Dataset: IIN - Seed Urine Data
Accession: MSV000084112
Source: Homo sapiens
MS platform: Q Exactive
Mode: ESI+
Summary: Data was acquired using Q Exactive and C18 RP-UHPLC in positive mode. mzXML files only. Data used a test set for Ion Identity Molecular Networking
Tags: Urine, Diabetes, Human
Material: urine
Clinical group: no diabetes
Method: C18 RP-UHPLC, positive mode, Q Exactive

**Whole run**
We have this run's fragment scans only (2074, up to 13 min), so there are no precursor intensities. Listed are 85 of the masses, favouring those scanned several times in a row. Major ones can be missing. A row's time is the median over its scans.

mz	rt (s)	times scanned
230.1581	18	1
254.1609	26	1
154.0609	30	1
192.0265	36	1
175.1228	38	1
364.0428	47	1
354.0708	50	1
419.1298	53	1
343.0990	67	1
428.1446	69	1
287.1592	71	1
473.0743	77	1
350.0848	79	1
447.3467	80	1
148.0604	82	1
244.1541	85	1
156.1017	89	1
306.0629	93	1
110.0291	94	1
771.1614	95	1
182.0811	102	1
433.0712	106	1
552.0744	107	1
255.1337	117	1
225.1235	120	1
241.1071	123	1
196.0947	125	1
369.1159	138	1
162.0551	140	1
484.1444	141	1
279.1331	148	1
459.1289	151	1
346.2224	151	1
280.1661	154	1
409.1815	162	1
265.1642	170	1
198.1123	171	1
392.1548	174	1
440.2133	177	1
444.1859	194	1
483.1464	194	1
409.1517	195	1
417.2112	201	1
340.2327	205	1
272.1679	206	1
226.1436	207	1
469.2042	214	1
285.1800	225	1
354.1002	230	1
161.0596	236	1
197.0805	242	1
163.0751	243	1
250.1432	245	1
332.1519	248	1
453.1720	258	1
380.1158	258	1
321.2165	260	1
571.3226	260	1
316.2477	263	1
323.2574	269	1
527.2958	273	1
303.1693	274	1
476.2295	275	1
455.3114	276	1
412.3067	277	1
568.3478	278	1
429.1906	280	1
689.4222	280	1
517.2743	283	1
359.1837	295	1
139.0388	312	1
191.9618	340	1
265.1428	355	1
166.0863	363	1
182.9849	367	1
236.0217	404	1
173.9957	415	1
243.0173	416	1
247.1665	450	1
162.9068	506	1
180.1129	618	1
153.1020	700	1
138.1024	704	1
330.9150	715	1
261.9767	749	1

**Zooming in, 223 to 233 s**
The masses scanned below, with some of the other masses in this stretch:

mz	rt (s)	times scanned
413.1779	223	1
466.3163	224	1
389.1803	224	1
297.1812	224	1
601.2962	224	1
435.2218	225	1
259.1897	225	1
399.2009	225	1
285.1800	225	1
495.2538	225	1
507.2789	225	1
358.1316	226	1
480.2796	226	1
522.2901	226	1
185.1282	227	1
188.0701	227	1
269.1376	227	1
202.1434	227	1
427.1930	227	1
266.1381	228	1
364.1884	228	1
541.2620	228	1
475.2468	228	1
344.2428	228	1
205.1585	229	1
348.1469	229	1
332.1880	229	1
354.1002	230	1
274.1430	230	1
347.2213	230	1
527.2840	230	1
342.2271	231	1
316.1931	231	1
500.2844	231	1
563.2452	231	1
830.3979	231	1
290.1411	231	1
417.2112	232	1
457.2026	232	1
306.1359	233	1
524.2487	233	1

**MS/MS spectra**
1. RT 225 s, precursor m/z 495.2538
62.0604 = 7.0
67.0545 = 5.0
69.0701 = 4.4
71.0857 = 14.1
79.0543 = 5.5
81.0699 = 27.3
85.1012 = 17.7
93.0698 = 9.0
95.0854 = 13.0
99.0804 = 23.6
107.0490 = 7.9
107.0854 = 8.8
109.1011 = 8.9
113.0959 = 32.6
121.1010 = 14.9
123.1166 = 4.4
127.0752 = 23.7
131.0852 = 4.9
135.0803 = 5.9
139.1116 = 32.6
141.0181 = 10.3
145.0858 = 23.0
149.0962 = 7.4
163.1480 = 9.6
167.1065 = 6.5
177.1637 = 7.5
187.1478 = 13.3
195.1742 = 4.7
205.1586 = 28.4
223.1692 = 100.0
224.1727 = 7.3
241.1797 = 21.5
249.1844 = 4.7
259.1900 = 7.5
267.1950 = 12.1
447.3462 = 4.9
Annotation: Low-mass fragments fit 163.1480 C12H19+, 149.0962 C10H13O+, 145.0858 C7H13O3+, 139.1116 C9H15O+, 135.0803 C9H11O+, 127.0752 C7H11O2+, 121.1010 C9H13+, 113.0959 C7H13O+, 109.1011 C8H13+, 107.0854 C8H11+, 107.0490 C7H7O+, 99.0804 C6H11O+, 95.0854 C7H11+, 93.0698 C7H9+, 85.1012 C6H13+, 81.0699 C6H9+, 79.0543 C6H7+, 71.0857 C5H11+, 62.0604 C2H8NO+. Candidate ion formulas, none certain: C21H39N2O11+ 0.44.

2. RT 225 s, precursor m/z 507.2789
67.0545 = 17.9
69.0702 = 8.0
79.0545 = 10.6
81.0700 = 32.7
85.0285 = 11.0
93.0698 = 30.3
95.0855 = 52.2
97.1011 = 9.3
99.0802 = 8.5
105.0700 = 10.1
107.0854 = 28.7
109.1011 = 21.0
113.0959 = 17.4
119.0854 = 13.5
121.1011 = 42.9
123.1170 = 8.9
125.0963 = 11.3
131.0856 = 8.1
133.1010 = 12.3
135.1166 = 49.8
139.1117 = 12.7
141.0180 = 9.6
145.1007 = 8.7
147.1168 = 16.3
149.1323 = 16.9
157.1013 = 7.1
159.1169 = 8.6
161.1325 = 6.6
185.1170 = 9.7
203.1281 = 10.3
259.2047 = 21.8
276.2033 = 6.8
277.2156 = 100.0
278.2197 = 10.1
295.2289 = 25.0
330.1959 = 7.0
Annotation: Likely formula C24H42O11 ([M+H]+, ion C24H43O11+). Confidence 0.81.
Peak formulas, by exact mass: 277.2156 = C18H29O2+; 259.2047 = C18H27O+; 203.1281 = C10H19O4+; 185.1170 = C10H17O3+; 161.1325 = C12H17+; 159.1169 = C12H15+; 157.1013 = C12H13+; 149.1323 = C11H17+; 147.1168 = C11H15+; 145.1007 = C11H13+; 141.0180 = C6H5O4+; 139.1117 = C9H15O+; 135.1166 = C10H15+; 133.1010 = C10H13+; 131.0856 = C10H11+; 125.0963 = C8H13O+; 123.1170 = C9H15+; 121.1011 = C9H13+; 119.0854 = C9H11+; 113.0959 = C7H13O+; 109.1011 = C8H13+; 107.0854 = C8H11+; 105.0700 = C8H9+; 99.0802 = C6H11O+; 97.1011 = C7H13+; 95.0855 = C7H11+; 93.0698 = C7H9+; 85.0285 = C4H5O2+; 81.0700 = C6H9+; 79.0545 = C6H7+; 69.0702 = C5H9+; 67.0545 = C5H7+

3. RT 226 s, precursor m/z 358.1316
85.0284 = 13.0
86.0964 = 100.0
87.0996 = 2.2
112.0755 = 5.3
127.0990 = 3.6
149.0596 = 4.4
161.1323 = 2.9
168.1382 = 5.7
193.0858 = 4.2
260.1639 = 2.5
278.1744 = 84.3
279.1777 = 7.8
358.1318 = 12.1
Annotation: Tentatively Desmethyltetrahydropiperine sulfate, O=C(CCCCc1ccc(O)c(OS(=O)(=O)O)c1)N1CCCCC1 or a related isomer (C16H23NO6S, [M+H]+). Confidence 0.51.
Candidates for C16H23NO6S [M+H]+, with the chance of each: Desmethyltetrahydropiperine sulfate, O=C(CCCCc1ccc(O)c(OS(=O)(=O)O)c1)N1CCCCC1, p=0.42; O=C(CCCCc1ccc(OS(=O)(=O)O)c(O)c1)N1CCCCC1 (in silico), p=0.04; something else, p=0.54
Peak formulas, by exact mass: 358.1318 = C16H24NO6S+ precursor; 278.1744 = C16H24NO3+ (SO3 lost); 193.0858 = C11H13O3+; 168.1382 = C10H18NO+; 149.0596 = C9H9O2+; 112.0755 = C6H10NO+; 86.0964 = C5H12N+; 85.0284 = C4H5O2+

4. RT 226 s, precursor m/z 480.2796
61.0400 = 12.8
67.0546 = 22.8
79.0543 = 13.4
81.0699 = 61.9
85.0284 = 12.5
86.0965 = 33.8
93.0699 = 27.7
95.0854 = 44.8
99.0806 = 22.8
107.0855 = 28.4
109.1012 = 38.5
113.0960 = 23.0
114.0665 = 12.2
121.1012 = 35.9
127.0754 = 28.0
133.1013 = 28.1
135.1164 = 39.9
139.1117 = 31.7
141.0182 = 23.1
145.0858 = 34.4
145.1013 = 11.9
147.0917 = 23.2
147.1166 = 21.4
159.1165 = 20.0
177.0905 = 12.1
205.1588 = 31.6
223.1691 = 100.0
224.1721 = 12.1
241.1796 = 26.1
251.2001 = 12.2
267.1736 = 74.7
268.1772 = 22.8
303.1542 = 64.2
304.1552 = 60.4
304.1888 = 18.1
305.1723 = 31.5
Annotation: Ion formula probably C22H42NO10+. Confidence 0.63.
Peak formulas, by exact mass: 251.2001 = C16H27O2+; 241.1796 = C14H25O3+; 223.1691 = C14H23O2+; 205.1588 = C14H21O+; 177.0905 = C11H13O2+; 159.1165 = C12H15+; 147.1166 = C11H15+; 145.1013 = C11H13+; 145.0858 = C7H13O3+; 141.0182 = C6H5O4+; 139.1117 = C9H15O+; 135.1164 = C10H15+; 133.1013 = C10H13+; 127.0754 = C7H11O2+; 121.1012 = C9H13+; 113.0960 = C7H13O+; 109.1012 = C8H13+; 107.0855 = C8H11+; 99.0806 = C6H11O+; 95.0854 = C7H11+; 93.0699 = C7H9+; 85.0284 = C4H5O2+; 81.0699 = C6H9+; 79.0543 = C6H7+; 67.0546 = C5H7+

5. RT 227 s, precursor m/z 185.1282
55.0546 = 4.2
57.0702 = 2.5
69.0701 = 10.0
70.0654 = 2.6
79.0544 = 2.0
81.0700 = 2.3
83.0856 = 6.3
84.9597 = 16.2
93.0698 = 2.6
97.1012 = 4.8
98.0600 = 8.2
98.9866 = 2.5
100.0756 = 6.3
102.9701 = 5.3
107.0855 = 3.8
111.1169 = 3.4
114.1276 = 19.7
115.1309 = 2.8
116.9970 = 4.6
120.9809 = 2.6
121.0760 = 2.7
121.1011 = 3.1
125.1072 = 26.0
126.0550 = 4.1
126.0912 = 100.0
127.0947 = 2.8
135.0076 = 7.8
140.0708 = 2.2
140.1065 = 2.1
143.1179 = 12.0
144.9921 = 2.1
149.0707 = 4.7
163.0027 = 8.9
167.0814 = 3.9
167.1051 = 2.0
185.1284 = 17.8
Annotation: Likely formula C9H16N2O2 ([M+H]+, ion C9H17N2O2+). Confidence 0.79.
Candidates for C9H16N2O2 [M+H]+, with the chance of each: N-[3-(2-oxopyrrolidin-1-yl)propyl]acetamide, CC(=O)NCCCN1CCCC1=O, p=0.19; something else, p=0.81
Peak formulas, by exact mass: 185.1284 = C9H17N2O2+ precursor; 143.1179 = C7H15N2O+ (C2H2O lost); 126.0912 = C7H12NO+ (C2H5NO lost); 126.0550 = C6H8NO2+ (C3H9N lost); 125.1072 = C7H13N2+ (C2H4O2 lost); 114.1276 = C7H16N+ (C2HNO2 lost); 100.0756 = C5H10NO+ (C4H7NO lost); 98.0600 = C5H8NO+ (C4H9NO lost); 97.1012 = C7H13+ (C2H4N2O2 lost); 83.0856 = C6H11+; 69.0701 = C5H9+; 55.0546 = C4H7+

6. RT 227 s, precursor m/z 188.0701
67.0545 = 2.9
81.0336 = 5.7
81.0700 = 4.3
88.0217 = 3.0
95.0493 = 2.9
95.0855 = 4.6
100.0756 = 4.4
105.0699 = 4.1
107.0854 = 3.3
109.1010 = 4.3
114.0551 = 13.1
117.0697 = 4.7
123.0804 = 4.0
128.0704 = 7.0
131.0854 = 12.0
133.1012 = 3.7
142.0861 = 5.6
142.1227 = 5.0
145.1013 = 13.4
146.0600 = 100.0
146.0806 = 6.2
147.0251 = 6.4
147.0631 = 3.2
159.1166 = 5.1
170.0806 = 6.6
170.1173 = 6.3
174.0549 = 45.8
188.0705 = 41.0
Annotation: Ion formula probably C11H10NO2+. May be an in-source fragment. Confidence 0.77.
Peak formulas, by exact mass: 188.0705 = C11H10NO2+ precursor; 174.0549 = C10H8NO2+ (CH2 lost); 146.0600 = C9H8NO+ (C2H2O lost); 117.0697 = C9H9+ (C2HNO2 lost); 105.0699 = C8H9+ (C3HNO2 lost); 81.0336 = C5H5O+

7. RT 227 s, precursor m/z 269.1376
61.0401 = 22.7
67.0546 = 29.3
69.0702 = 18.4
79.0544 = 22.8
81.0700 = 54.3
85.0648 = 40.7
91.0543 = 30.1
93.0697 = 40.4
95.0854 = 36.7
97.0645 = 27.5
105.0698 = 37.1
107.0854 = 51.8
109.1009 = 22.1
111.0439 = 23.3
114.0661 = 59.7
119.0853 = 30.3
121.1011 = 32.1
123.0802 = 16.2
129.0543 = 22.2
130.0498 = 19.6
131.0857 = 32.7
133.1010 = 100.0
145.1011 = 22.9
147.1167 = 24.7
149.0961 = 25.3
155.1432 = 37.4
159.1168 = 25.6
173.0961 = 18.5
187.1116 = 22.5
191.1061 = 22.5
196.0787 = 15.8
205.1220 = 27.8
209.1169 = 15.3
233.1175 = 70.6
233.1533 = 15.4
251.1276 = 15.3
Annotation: Likely formula C14H20O5 ([M+H]+, ion C14H21O5+). A better scan would help confirm this. Confidence 0.86.
Candidates for C14H20O5 [M+H]+, with the chance of each: CC1CCC2CC(=O)OC3OC4(C)CCC1C23OO4, p=0.27; CC1CCC2C(C)C(=O)OC3OC4CCC1C32OO4, p=0.06; CC1CCC2C(C)C(=O)OC3OC4(C)CC1C32OO4, p=0.05; something else, p=0.62
Peak formulas, by exact mass: 251.1276 = C14H19O4+ (H2O lost); 233.1175 = C14H17O3+ (2 H2O lost); 209.1169 = C12H17O3+ (C2H4O2 lost); 205.1220 = C13H17O2+ (CH2O2 + H2O lost); 191.1061 = C12H15O2+ (C2H6O3 lost); 187.1116 = C13H15O+; 173.0961 = C12H13O+; 159.1168 = C12H15+; 155.1432 = C10H19O+; 149.0961 = C10H13O+; 147.1167 = C11H15+; 145.1011 = C11H13+; 133.1010 = C10H13+; 131.0857 = C10H11+; 129.0543 = C6H9O3+; 123.0802 = C8H11O+; 121.1011 = C9H13+; 119.0853 = C9H11+; 111.0439 = C6H7O2+; 109.1009 = C8H13+; 107.0854 = C8H11+; 105.0698 = C8H9+; 97.0645 = C6H9O+; 95.0854 = C7H11+; 93.0697 = C7H9+; 91.0543 = C7H7+; 85.0648 = C5H9O+; 81.0700 = C6H9+; 79.0544 = C6H7+; 69.0702 = C5H9+; 67.0546 = C5H7+

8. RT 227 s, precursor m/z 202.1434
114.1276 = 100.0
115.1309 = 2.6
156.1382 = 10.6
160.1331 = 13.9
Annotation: Likely N-Acetylaminooctanoic acid, CCCCCCC(NC(C)=O)C(=O)O (C10H19NO3, [M+H]+). Confidence 0.73. Class: Carboxylic acids and derivatives.
Candidates for C10H19NO3 [M+H]+, with the chance of each: N-Acetylaminooctanoic acid, CCCCCCC(NC(C)=O)C(=O)O, p=0.73; something else, p=0.27
Peak formulas, by exact mass: 160.1331 = C8H18NO2+ (C2H2O lost); 156.1382 = C9H18NO+ (CH2O2 lost); 114.1276 = C7H16N+ (C3H4O3 lost)

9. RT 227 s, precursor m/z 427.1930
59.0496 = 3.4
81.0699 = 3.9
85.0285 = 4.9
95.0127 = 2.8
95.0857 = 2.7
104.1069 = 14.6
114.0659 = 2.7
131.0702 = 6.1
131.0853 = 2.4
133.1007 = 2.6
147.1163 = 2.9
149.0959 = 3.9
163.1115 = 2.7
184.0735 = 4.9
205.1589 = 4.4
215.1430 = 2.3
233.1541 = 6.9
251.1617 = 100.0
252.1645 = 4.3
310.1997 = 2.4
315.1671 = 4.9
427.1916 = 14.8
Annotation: Mass differences fit C6H8O6 to 251.1617. Low-mass fragments fit 131.0702 C6H11O3+, 104.1069 C5H14NO+.

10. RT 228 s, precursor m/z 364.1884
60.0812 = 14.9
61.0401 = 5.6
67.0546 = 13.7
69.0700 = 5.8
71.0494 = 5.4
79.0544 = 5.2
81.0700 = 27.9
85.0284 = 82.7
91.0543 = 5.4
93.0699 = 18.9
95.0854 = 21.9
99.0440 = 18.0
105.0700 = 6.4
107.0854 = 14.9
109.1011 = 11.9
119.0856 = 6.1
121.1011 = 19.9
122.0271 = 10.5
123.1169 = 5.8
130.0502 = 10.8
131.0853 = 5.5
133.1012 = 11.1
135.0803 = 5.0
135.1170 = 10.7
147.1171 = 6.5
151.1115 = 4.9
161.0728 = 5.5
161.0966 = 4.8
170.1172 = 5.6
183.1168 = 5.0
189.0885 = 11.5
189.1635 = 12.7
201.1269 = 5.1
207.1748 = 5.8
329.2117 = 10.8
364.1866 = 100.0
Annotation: Low-mass fragments fit 147.1171 C11H15+, 135.1170 C10H15+, 135.0803 C9H11O+, 133.1012 C10H13+, 131.0853 C10H11+, 130.0502 C5H8NO3+, 123.1169 C9H15+, 121.1011 C9H13+, 119.0856 C9H11+, 109.1011 C8H13+, 107.0854 C8H11+, 105.0700 C8H9+, 99.0440 C5H7O2+, 95.0854 C7H11+, 93.0699 C7H9+, 91.0543 C7H7+, 85.0284 C4H5O2+, 81.0700 C6H9+, 79.0544 C6H7+, 71.0494 C4H7O+, 69.0700 C5H9+, 67.0546 C5H7+, 60.0812 C3H10N+. Candidate ion formulas, none certain: C23H26NO3+ 0.09.

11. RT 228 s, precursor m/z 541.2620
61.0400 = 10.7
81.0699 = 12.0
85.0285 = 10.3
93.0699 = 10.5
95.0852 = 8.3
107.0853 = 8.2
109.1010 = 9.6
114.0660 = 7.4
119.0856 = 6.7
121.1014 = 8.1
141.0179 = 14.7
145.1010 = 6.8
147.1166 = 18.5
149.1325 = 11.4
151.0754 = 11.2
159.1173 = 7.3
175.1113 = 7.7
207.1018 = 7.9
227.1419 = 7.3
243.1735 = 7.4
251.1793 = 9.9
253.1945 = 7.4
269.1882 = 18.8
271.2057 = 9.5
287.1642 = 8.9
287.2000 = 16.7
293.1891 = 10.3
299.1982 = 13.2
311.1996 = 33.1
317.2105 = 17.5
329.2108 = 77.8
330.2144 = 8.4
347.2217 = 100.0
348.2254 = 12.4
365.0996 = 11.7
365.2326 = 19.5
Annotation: Tentatively CC12CCC(OC3OC(C(=O)O)C(O)C(O)C3O)CC1CCC1C2C(=O)CC2(C)C1CCC2(O)C(=O)CO or a related isomer (C27H40O11, [M+H]+). Confidence 0.51.
Candidates for C27H40O11 [M+H]+, with the chance of each: CC12CCC(OC3OC(C(=O)O)C(O)C(O)C3O)CC1CCC1C2C(=O)CC2(C)C1CCC2(O)C(=O)CO, p=0.33; CC12CCC(O)CC1CCC1C2C(=O)CC2(C)C1CCC2(O)C(=O)COC1OC(C(=O)O)C(O)C(O)C1O, p=0.23; something else, p=0.44
Peak formulas, by exact mass: 365.2326 = C21H33O5+; 347.2217 = C21H31O4+; 329.2108 = C21H29O3+; 317.2105 = C20H29O3+; 311.1996 = C21H27O2+; 293.1891 = C21H25O+; 287.2000 = C19H27O2+; 287.1642 = C18H23O3+; 271.2057 = C19H27O+; 253.1945 = C19H25+; 251.1793 = C19H23+; 243.1735 = C17H23O+; 227.1419 = C16H19O+; 207.1018 = C12H15O3+; 175.1113 = C12H15O+; 159.1173 = C12H15+; 151.0754 = C9H11O2+; 149.1325 = C11H17+; 147.1166 = C11H15+; 145.1010 = C11H13+; 141.0179 = C6H5O4+; 121.1014 = C9H13+; 119.0856 = C9H11+; 109.1010 = C8H13+; 107.0853 = C8H11+; 95.0852 = C7H11+; 93.0699 = C7H9+; 85.0285 = C4H5O2+; 81.0699 = C6H9+

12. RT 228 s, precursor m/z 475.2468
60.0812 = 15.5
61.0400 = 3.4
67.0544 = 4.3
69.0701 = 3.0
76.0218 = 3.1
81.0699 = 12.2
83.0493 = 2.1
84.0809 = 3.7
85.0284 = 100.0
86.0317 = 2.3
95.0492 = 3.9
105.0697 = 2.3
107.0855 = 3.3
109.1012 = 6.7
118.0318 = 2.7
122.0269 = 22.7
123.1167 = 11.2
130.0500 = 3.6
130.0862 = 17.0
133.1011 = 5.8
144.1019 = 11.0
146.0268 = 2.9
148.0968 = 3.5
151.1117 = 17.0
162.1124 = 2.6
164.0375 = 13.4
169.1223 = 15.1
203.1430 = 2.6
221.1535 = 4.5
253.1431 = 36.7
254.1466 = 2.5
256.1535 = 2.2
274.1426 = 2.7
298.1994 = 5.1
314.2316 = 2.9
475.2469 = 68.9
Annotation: Likely formula C22H38N2O7S ([M+H]+, ion C22H39N2O7S+). Confidence 0.79.
Candidates for C22H38N2O7S [M+H]+, with the chance of each: CCCCCC=CC(CC(=O)OC(CC(=O)[O-])C[N+](C)(C)C)SCC(NC(C)=O)C(=O)O (in silico), p=0.15; something else, p=0.85
Peak formulas, by exact mass: 475.2469 = C22H39N2O7S+ precursor; 253.1431 = C14H21O4+; 221.1535 = C14H21O2+; 169.1223 = C10H17O2+; 164.0375 = C5H10NO3S+; 151.1117 = C10H15O+; 144.1019 = C7H14NO2+; 133.1011 = C10H13+; 130.0862 = C6H12NO2+; 123.1167 = C9H15+; 122.0269 = C3H8NO2S+; 109.1012 = C8H13+; 85.0284 = C4H5O2+; 81.0699 = C6H9+; 67.0544 = C5H7+; 60.0812 = C3H10N+

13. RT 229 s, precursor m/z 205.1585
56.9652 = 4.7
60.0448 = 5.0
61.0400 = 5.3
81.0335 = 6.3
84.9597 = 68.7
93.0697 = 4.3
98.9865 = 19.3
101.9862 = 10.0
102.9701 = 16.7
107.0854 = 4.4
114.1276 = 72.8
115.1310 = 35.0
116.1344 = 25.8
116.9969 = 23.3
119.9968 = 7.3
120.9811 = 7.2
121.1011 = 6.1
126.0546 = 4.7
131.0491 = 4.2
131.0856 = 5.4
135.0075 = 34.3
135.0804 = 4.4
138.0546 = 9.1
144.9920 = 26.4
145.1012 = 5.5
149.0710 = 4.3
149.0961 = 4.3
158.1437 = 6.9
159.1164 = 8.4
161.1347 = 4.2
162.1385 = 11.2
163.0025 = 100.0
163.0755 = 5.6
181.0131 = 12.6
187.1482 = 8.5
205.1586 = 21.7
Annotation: Ion formula probably C14H21O+. Much of the strong signal is not assigned to this ion.

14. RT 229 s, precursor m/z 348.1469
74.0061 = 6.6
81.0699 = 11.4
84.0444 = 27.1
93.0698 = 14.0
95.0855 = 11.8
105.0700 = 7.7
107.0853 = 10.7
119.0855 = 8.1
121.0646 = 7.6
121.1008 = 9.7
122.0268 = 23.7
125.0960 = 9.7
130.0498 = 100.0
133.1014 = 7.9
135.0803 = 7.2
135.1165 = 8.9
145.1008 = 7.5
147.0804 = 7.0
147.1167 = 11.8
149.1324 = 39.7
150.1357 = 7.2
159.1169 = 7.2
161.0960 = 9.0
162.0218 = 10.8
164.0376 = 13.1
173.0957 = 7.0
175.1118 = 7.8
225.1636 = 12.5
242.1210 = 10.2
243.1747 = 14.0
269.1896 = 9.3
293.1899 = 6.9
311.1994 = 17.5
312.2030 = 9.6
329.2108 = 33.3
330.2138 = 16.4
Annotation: Ion formula probably C15H26NO6S+. Another ion of the same compound would help confirm this. Confidence 0.70.
Peak formulas, by exact mass: 242.1210 = C12H20NO2S+; 175.1118 = C12H15O+; 173.0957 = C12H13O+; 164.0376 = C5H10NO3S+; 162.0218 = C5H8NO3S+; 161.0960 = C11H13O+; 159.1169 = C12H15+; 149.1324 = C11H17+; 147.1167 = C11H15+; 147.0804 = C10H11O+; 145.1008 = C11H13+; 135.1165 = C10H15+; 135.0803 = C9H11O+; 133.1014 = C10H13+; 130.0498 = C5H8NO3+; 125.0960 = C8H13O+; 122.0268 = C3H8NO2S+; 121.1008 = C9H13+; 121.0646 = C8H9O+; 119.0855 = C9H11+; 107.0853 = C8H11+; 105.0700 = C8H9+; 95.0855 = C7H11+; 93.0698 = C7H9+; 84.0444 = C4H6NO+; 81.0699 = C6H9+; 74.0061 = C2H4NS+

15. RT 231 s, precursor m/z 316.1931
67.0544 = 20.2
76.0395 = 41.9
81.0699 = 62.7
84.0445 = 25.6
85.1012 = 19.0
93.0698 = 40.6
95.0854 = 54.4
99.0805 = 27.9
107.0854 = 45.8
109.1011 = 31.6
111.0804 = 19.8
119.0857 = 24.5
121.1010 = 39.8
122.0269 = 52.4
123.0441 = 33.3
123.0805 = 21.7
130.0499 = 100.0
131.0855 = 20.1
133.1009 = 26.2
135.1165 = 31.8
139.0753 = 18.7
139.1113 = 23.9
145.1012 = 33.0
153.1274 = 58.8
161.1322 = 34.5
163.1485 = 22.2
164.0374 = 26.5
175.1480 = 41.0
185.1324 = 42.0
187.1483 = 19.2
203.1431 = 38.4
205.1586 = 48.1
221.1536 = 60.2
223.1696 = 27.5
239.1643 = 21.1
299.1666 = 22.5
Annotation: Ion formula probably C16H30NO3S+. A better scan would help confirm this. Confidence 0.74.
Peak formulas, by exact mass: 299.1666 = C16H27O3S+ (NH3 lost); 239.1643 = C14H23O3+ (C2H7NS lost); 223.1696 = C14H23O2+ (C2H7NOS lost); 221.1536 = C14H21O2+; 205.1586 = C14H21O+; 203.1431 = C14H19O+; 187.1483 = C14H19+; 185.1324 = C14H17+; 175.1480 = C13H19+; 164.0374 = C5H10NO3S+; 163.1485 = C12H19+; 161.1322 = C12H17+; 153.1274 = C10H17O+; 145.1012 = C11H13+; 139.1113 = C9H15O+; 139.0753 = C8H11O2+; 135.1165 = C10H15+; 133.1009 = C10H13+; 131.0855 = C10H11+; 123.0805 = C8H11O+; 123.0441 = C7H7O2+; 121.1010 = C9H13+; 119.0857 = C9H11+; 111.0804 = C7H11O+; 109.1011 = C8H13+; 107.0854 = C8H11+; 99.0805 = C6H11O+; 95.0854 = C7H11+; 93.0698 = C7H9+; 85.1012 = C6H13+; 81.0699 = C6H9+; 67.0544 = C5H7+

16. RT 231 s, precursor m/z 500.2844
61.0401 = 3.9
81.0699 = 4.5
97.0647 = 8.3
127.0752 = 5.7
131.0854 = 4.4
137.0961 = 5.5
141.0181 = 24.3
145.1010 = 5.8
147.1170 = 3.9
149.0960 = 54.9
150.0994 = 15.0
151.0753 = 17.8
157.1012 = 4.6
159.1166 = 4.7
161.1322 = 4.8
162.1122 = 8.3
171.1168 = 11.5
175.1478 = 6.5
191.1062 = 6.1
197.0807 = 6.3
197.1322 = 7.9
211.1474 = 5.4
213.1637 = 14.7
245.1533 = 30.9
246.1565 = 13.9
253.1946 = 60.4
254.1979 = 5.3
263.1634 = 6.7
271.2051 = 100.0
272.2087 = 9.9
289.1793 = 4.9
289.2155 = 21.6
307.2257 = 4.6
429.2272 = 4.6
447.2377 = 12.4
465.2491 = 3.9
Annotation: Likely formula C25H38O9 ([M+NH4]+, ion C25H42NO9+). Confidence 0.81. Class: Steroids and steroid derivatives.
Candidates for C25H38O9 [M+NH4]+, with the chance of each: 11-beta-hydroxyandrosterone-3-glucuronide, CC12CC(O)C3C(CCC4CC(OC5OC(C(=O)O)C(O)C(O)C5O)CCC43C)C1CCC2=O, p=0.33; CC12CC(O)C3C(CCC4CC(OC(=O)C(O)C(O)C(O)C(O)C=O)CCC43C)C1CCC2=O, p=0.04; CC12CCC3C(CCC4CC(OC5OC(C(=O)O)C(O)C(O)C5O)CC(O)C43C)C1CCC2=O, p=0.04; something else, p=0.59
Peak formulas, by exact mass: 447.2377 = C25H35O7+ (2 H2O + NH3 lost); 429.2272 = C25H33O6+; 307.2257 = C19H31O3+; 289.2155 = C19H29O2+; 289.1793 = C18H25O3+; 271.2051 = C19H27O+; 263.1634 = C16H23O3+; 253.1946 = C19H25+; 245.1533 = C16H21O2+; 213.1637 = C16H21+; 211.1474 = C16H19+; 197.1322 = C15H17+; 197.0807 = C10H13O4+; 191.1062 = C12H15O2+; 175.1478 = C13H19+; 171.1168 = C13H15+; 162.1122 = C7H16NO3+; 161.1322 = C12H17+; 159.1166 = C12H15+; 157.1012 = C12H13+; 151.0753 = C9H11O2+; 149.0960 = C10H13O+; 145.1010 = C11H13+; 141.0181 = C6H5O4+; 137.0961 = C9H13O+; 131.0854 = C10H11+; 127.0752 = C7H11O2+; 97.0647 = C6H9O+; 81.0699 = C6H9+

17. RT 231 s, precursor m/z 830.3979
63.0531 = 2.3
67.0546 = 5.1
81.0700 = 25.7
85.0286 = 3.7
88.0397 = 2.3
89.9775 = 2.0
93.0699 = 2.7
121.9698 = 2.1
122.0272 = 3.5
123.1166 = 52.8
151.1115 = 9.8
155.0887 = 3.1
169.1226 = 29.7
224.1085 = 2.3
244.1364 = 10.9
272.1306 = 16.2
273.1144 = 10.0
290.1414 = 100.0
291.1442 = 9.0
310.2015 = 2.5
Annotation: Ion formula probably C36H64NO20+. Another ion of the same compound would help confirm this.

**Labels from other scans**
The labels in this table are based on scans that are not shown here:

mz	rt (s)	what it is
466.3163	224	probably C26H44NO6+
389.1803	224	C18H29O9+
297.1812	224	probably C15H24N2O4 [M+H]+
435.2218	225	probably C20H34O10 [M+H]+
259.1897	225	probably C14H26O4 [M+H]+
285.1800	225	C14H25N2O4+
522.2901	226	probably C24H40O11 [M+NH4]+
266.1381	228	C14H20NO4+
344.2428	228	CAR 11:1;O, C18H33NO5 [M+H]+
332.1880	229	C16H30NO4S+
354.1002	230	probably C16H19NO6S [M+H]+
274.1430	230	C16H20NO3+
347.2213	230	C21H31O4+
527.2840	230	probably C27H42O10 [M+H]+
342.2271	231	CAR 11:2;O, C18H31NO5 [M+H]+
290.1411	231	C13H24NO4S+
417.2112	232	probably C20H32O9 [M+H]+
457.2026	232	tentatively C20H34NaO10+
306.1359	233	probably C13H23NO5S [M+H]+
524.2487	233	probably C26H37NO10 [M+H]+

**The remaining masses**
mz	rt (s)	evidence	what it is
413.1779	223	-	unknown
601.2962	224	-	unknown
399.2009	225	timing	probably [M+H-2H2O]+ of the molecule that gives 435.2218 (C20H34O10)
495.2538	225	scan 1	unknown
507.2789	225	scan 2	probably C24H42O11 [M+H]+
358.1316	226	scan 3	tentatively Desmethyltetrahydropiperine sulfate or an isomer, C16H23NO6S [M+H]+
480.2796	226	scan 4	tentatively C22H42NO10+
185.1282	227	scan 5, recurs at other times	probably C9H16N2O2 [M+H]+ (perhaps background, or a peak's tail)
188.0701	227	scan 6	tentatively C11H10NO2+
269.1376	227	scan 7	probably C14H20O5 [M+H]+
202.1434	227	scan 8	likely N-Acetylaminooctanoic acid, C10H19NO3 [M+H]+
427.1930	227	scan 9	unknown
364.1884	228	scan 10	unknown
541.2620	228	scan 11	tentatively CC12CCC(OC3OC(C(=O)O)C(O)C(O)C3O)CC1CCC1C2C(=O)CC2(C)C1CCC2(O)C(=O)CO or an isomer, C27H40O11 [M+H]+
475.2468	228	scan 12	probably C22H38N2O7S [M+H]+
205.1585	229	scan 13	tentatively C14H21O+ (the spectrum may be mixed)
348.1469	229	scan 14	tentatively C15H26NO6S+
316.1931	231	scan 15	tentatively C16H30NO3S+
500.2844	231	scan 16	probably C25H38O9 [M+NH4]+
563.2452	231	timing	probably [M+Na]+ of the molecule that gives 541.2620 (C27H40O11)
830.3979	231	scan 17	tentatively C36H64NO20+

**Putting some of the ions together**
- At 225 s, 2 masses probably come from one molecule, C20H34O10: 435.2218 [M+H]+ and 399.2009 [M+H-2H2O]+.
- At 228 s, 2 masses probably come from one molecule, tentatively CC12CCC(OC3OC(C(=O)O)C(O)C(O)C3O)CC1CCC1C2C(=O)CC2(C)C1CCC2(O)C(=O)CO or an isomer (C27H40O11): 541.2620 [M+H]+ and 563.2452 [M+Na]+.